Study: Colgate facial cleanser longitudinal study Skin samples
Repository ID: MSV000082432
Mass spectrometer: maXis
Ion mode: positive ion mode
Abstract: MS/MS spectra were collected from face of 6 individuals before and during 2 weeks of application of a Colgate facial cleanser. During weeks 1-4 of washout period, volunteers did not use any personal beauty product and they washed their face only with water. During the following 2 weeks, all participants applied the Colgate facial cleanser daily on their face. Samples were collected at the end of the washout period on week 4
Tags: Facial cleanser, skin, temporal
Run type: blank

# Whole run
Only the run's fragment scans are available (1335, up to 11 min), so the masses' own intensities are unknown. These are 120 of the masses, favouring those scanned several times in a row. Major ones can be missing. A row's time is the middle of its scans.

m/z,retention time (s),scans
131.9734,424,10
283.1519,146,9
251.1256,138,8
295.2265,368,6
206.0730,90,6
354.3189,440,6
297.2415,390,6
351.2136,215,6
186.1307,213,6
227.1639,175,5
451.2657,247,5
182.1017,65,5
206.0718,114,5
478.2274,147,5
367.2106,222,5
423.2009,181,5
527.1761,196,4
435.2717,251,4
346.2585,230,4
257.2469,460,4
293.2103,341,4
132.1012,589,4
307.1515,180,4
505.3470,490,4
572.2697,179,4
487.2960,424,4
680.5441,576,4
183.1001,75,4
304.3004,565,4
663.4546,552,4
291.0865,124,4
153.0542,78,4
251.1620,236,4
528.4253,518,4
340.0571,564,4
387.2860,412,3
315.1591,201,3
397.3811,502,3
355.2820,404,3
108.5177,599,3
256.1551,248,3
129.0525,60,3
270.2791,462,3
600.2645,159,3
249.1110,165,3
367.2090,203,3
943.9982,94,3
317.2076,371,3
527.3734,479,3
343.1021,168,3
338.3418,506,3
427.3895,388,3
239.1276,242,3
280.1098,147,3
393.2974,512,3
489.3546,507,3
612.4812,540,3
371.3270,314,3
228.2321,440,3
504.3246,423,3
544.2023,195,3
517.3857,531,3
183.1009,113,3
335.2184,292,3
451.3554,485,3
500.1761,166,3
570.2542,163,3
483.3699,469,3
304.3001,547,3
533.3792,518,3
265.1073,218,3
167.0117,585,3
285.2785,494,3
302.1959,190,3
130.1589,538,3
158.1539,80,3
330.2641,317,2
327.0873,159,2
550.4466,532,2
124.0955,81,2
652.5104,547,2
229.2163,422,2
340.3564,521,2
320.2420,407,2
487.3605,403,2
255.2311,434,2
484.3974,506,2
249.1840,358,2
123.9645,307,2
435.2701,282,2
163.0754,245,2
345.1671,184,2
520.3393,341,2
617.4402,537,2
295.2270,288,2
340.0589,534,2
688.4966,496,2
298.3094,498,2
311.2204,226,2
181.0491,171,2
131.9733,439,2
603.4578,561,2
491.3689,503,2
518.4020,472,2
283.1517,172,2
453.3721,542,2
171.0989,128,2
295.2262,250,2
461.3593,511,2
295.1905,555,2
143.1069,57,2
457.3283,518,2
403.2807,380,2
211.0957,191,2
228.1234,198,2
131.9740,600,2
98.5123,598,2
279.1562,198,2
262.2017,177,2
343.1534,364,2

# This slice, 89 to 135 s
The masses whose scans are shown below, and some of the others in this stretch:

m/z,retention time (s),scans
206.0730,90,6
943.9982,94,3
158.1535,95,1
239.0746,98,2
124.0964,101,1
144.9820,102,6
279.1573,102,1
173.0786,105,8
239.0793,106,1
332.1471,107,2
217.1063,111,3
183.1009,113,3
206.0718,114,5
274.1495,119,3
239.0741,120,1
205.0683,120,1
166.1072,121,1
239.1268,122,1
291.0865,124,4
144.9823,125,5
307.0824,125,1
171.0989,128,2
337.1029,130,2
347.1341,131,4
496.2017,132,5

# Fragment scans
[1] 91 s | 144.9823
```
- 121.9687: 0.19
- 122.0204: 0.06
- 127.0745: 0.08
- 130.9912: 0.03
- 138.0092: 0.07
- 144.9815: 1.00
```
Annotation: Ion formula probably C5H2N2NaS+. A better scan would help confirm this.

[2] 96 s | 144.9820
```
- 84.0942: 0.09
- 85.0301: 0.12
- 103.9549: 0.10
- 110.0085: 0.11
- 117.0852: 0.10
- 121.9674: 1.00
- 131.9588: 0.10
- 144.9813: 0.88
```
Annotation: Likely iron adduct ion: FeC3H7NO2+. Estimated probability 0.95.

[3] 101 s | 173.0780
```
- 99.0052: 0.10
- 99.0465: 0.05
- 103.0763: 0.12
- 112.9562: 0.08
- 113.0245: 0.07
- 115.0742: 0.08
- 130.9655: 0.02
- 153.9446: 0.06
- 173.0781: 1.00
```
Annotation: Ion C6H14NaO4+, likely [M+Na]+ of C6H14O4; structure open. A better scan would help confirm this. Estimated probability 0.71.
Candidates for C6H14O4 [M+Na]+, with the chance of each: Triethylene glycol, OCCOCCOCCO, p=0.28; not listed, p=0.72
Assigned peaks: 99.0052: C2H4NaO3+ (loss of C4H10O); 103.0763: C5H11O2+ (loss of CH3NaO2); 115.0742: C6H11O2+; 173.0781: C6H14NaO4+ (precursor)

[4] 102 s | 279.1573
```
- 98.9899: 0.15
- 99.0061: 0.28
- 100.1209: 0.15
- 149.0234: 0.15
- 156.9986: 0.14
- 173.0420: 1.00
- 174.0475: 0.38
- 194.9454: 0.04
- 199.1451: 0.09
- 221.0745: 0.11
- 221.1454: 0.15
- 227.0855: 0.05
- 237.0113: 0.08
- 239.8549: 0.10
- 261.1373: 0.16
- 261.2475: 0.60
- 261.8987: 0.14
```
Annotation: The ion is C16H23O4+. A better scan would help confirm this. Much of the strong signal is not assigned to this ion.

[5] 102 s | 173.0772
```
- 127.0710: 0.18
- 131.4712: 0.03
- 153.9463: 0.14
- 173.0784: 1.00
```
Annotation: Ion formula probably C6H14NaO4+. A better scan would help confirm this.

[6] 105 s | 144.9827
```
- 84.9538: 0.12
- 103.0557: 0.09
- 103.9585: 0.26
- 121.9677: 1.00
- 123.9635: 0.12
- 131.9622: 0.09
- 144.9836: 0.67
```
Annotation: Likely chromium adduct ion: CrC2H7NO3+. Estimated probability 0.86.

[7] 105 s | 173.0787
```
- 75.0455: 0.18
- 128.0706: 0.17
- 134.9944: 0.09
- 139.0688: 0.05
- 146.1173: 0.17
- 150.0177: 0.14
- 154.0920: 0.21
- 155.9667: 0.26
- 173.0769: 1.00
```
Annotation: Ion formula probably C6H14NaO4+. A better scan would help confirm this.

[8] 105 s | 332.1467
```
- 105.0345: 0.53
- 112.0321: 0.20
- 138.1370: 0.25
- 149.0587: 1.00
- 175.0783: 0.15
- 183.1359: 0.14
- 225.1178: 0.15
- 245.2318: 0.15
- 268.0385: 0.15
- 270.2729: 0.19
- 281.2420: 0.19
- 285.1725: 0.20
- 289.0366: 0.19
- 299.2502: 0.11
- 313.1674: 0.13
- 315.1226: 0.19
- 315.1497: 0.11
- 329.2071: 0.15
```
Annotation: The ion is C18H22NO5+. A better scan would help confirm this. Much of the strong signal is not assigned to this ion.

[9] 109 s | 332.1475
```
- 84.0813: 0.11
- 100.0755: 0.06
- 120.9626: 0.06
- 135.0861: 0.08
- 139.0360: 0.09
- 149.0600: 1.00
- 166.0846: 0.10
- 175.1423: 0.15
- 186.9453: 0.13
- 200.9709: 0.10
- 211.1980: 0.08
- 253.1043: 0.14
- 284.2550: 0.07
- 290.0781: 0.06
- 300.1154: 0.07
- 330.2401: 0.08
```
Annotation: Ion C18H22NO5+, likely [M+NH4]+ of C18H18O5; structure open. A better scan would help confirm this. Estimated probability 0.71.
Candidates for C18H18O5 [M+NH4]+, with the chance of each: Diethylene glycol dibenzoate, O=C(OCCOCCOC(=O)c1ccccc1)c1ccccc1, p=0.32; not listed, p=0.68
Assigned peaks: 149.0600: C9H9O2+

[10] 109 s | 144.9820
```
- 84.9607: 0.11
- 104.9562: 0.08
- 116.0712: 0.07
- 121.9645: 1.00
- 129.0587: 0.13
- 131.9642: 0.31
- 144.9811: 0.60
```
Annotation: Likely inorganic or metal-containing ion. Estimated probability 0.80.

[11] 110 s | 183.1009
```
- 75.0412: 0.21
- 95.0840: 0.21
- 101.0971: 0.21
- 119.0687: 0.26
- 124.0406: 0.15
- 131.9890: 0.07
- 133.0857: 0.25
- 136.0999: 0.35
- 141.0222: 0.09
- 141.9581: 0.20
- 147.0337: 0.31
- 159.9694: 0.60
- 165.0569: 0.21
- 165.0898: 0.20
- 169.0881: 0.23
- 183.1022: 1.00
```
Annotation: The ion is C10H15O3+. A better scan would help confirm this.

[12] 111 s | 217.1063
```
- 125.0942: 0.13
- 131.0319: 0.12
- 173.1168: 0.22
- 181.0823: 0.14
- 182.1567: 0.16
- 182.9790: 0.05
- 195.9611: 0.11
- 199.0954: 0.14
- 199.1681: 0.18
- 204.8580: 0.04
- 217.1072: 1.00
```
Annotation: Ion formula probably C10H17O5+. This ion alone may not settle the call.

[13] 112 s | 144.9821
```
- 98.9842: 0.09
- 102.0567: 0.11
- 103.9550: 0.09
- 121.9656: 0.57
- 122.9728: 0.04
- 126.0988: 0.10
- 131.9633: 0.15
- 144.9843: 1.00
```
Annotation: Ion formula probably C5H2N2NaS+. A better scan would help confirm this.

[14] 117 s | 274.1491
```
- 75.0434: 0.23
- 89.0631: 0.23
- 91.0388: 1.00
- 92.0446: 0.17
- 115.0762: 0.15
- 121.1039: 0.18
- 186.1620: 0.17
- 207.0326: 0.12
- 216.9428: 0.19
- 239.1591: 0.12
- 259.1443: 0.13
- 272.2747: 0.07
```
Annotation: By mass alone: 115.0762 C6H11O2+, 91.0388 C3H7O3+.

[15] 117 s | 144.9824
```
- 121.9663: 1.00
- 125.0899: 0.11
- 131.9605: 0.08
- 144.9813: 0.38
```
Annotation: Ion formula probably C5H2N2NaS+. A better scan would help confirm this. Much of the strong signal is not assigned to this ion.

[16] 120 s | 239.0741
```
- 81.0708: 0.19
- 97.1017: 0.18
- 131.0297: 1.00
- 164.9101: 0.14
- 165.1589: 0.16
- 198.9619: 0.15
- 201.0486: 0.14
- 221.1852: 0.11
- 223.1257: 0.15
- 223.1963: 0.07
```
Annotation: Ion formula probably C10H9F2N4O+. A better scan would help confirm this. Estimated probability 0.70.
Assigned peaks: 81.0708: C6H9+

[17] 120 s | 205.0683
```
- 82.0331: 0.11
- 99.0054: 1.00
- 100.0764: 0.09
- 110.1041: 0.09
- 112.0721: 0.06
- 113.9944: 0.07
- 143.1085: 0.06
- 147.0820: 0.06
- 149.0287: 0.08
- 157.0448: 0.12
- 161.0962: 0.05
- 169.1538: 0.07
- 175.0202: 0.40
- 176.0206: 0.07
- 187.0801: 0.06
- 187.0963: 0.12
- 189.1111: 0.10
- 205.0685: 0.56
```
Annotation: Ion C6H14NaO6+, likely [M+Na]+ of C6H14O6; structure open. This ion alone may not settle the call. Estimated probability 0.85.
Assigned peaks: 99.0054: C2H4NaO3+; 175.0202: C4H8NaO6+ (loss of C2H6); 205.0685: C6H14NaO6+ (precursor)

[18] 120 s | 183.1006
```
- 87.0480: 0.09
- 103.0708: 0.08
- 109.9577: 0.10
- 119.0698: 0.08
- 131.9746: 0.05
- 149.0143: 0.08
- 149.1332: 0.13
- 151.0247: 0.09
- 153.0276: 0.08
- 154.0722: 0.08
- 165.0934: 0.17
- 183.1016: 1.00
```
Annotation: The ion is C10H15O3+. A better scan would help confirm this.

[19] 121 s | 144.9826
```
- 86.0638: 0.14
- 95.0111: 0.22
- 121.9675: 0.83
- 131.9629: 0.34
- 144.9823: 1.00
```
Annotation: Ion formula probably C5H2N2NaS+. Much of the strong signal is not assigned to this ion.

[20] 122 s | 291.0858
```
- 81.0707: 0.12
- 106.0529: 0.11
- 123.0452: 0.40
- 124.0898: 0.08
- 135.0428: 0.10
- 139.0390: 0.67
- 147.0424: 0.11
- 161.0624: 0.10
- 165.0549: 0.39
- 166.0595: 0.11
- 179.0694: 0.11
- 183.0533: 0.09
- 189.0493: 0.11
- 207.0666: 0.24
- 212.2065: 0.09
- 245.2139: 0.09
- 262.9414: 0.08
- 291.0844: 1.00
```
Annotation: [M+H]+ of C15H14O6; a weak lead is epicatechin, Oc1cc(O)c2c(c1)OC(c1ccc(O)c(O)c1)C(O)C2 or something close to it.

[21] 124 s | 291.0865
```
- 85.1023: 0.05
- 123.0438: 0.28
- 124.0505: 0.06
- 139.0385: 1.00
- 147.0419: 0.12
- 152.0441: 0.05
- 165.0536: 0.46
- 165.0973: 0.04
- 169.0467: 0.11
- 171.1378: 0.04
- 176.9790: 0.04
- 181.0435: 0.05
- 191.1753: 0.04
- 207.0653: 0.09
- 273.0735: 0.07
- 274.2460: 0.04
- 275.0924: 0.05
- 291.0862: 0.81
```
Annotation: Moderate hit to epicatechin, Oc1cc(O)c2c(c1)OC(c1ccc(O)c(O)c1)C(O)C2; C15H14O6 as [M+H]+. The formula is firmer than the structure. The isomer 3`,4,4`,5,7-Pentahydroxyflavan (Oc1cc(O)c2c(c1)OC(c1ccc(O)c(O)c1)CC2O) fits about as well. Compound class: Phenylpropanoids and polyketides > Flavonoids.
Assigned peaks: 123.0438: C7H7O2+; 139.0385: C7H7O3+; 165.0536: C9H9O3+; 207.0653: C11H11O4+ (loss of C4H4O2); 273.0735: C15H13O5+ (loss of H2O); 291.0862: C15H15O6+ (precursor)

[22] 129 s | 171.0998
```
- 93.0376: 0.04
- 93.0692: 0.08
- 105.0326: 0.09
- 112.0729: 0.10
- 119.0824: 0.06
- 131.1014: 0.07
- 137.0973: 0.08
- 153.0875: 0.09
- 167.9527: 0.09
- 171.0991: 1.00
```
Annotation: Ion formula probably C7H16NaO3+. A better scan would help confirm this.

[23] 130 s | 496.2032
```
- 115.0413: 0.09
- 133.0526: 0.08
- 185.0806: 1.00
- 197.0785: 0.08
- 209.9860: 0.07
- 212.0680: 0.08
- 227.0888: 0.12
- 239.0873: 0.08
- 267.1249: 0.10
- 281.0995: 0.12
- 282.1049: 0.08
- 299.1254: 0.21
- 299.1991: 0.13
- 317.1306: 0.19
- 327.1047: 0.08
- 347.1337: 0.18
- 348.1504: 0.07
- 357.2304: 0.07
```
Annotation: Ion C20H34NO13+, likely [M+NH4]+ of C20H30O13; structure open. Estimated probability 0.81.
Assigned peaks: 185.0806: C9H13O4+; 209.9860: C4H4NO9+; 299.1254: C18H19O4+; 347.1337: C15H23O9+; 348.1504: C11H26NO11+

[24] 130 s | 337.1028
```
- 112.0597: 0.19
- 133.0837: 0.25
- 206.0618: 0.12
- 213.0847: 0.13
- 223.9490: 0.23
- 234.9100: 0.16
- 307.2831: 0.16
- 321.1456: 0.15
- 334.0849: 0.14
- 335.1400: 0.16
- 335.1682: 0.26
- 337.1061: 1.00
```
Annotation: Ion formula probably C18H18NaO5+. This ion alone may not settle the call. Much of the strong signal is not assigned to this ion.

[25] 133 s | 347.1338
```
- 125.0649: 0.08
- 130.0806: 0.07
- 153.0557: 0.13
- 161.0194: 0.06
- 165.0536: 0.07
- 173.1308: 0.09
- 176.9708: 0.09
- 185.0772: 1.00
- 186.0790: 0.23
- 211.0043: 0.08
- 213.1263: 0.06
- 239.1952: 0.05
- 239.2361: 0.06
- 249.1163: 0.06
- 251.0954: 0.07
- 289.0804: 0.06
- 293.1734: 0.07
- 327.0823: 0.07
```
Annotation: The ion is C15H23O9+. A better scan would help confirm this. Much of the strong signal is not assigned to this ion.

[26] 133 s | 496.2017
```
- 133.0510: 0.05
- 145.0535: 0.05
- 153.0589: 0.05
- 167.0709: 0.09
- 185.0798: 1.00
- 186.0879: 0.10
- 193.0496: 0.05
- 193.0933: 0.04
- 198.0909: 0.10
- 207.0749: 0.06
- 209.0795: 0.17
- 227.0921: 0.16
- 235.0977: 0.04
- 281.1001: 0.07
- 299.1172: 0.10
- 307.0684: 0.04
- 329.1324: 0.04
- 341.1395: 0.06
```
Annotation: [M+NH4]+ of C20H30O13; probably Kelampayoside A, COc1cc(OC2OC(COC3OCC(O)(CO)C3O)C(O)C(O)C2O)cc(OC)c1OC or a near isomer. Estimated probability 0.81.
Candidates for C20H30O13 [M+NH4]+, with the chance of each: Kelampayoside A, COc1cc(OC2OC(COC3OCC(O)(CO)C3O)C(O)C(O)C2O)cc(OC)c1OC, p=0.15; COc1cc(OC2OC(COC3OCC(O)C(O)C3O)C(O)C(O)C2O)cc(OC)c1OC, p=0.08; COc1cc(OC2OC(COC3OC(CO)C(O)C3O)C(O)C(O)C2O)cc(OC)c1OC, p=0.03; not listed, p=0.74
Assigned peaks: 167.0709: C9H11O3+; 185.0798: C9H13O4+; 193.0496: C10H9O4+; 198.0909: C13H12NO+; 209.0795: C11H13O4+; 227.0921: C11H15O5+; 235.0977: C13H15O4+

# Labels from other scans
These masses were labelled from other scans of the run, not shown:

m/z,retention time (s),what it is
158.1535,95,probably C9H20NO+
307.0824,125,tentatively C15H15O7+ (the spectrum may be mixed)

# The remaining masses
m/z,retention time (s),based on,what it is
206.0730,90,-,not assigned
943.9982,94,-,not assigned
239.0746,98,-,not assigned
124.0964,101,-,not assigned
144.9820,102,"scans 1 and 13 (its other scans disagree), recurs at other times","tentatively C5H2N2NaS+ (perhaps background, or a peak's tail)"
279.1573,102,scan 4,probably C16H23O4+ (the spectrum may be mixed)
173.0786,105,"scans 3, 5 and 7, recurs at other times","probably C6H14O4 [M+Na]+ (perhaps background, or a peak's tail)"
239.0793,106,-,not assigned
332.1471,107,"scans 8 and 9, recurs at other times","probably C18H18O5 [M+NH4]+ (perhaps background, or a peak's tail)"
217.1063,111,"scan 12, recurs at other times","tentatively C10H17O5+ (perhaps background, or a peak's tail)"
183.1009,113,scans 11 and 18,probably C10H15O3+
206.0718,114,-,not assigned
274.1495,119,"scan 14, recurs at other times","not assigned (perhaps background, or a peak's tail)"
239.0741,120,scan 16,tentatively C10H9F2N4O+
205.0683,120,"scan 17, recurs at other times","probably C6H14O6 [M+Na]+ (perhaps background, or a peak's tail)"
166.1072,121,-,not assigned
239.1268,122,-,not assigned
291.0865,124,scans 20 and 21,"tentatively epicatechin or an isomer, C15H14O6 [M+H]+"
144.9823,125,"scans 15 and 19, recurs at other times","tentatively C5H2N2NaS+ (the spectrum may be mixed) (perhaps background, or a peak's tail)"
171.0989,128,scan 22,tentatively C7H16NaO3+
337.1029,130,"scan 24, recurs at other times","tentatively C18H18NaO5+ (the spectrum may be mixed) (perhaps background, or a peak's tail)"
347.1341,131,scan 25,probably C15H23O9+ (the spectrum may be mixed)
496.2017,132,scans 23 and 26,"likely Kelampayoside A or an isomer, C20H30O13 [M+NH4]+"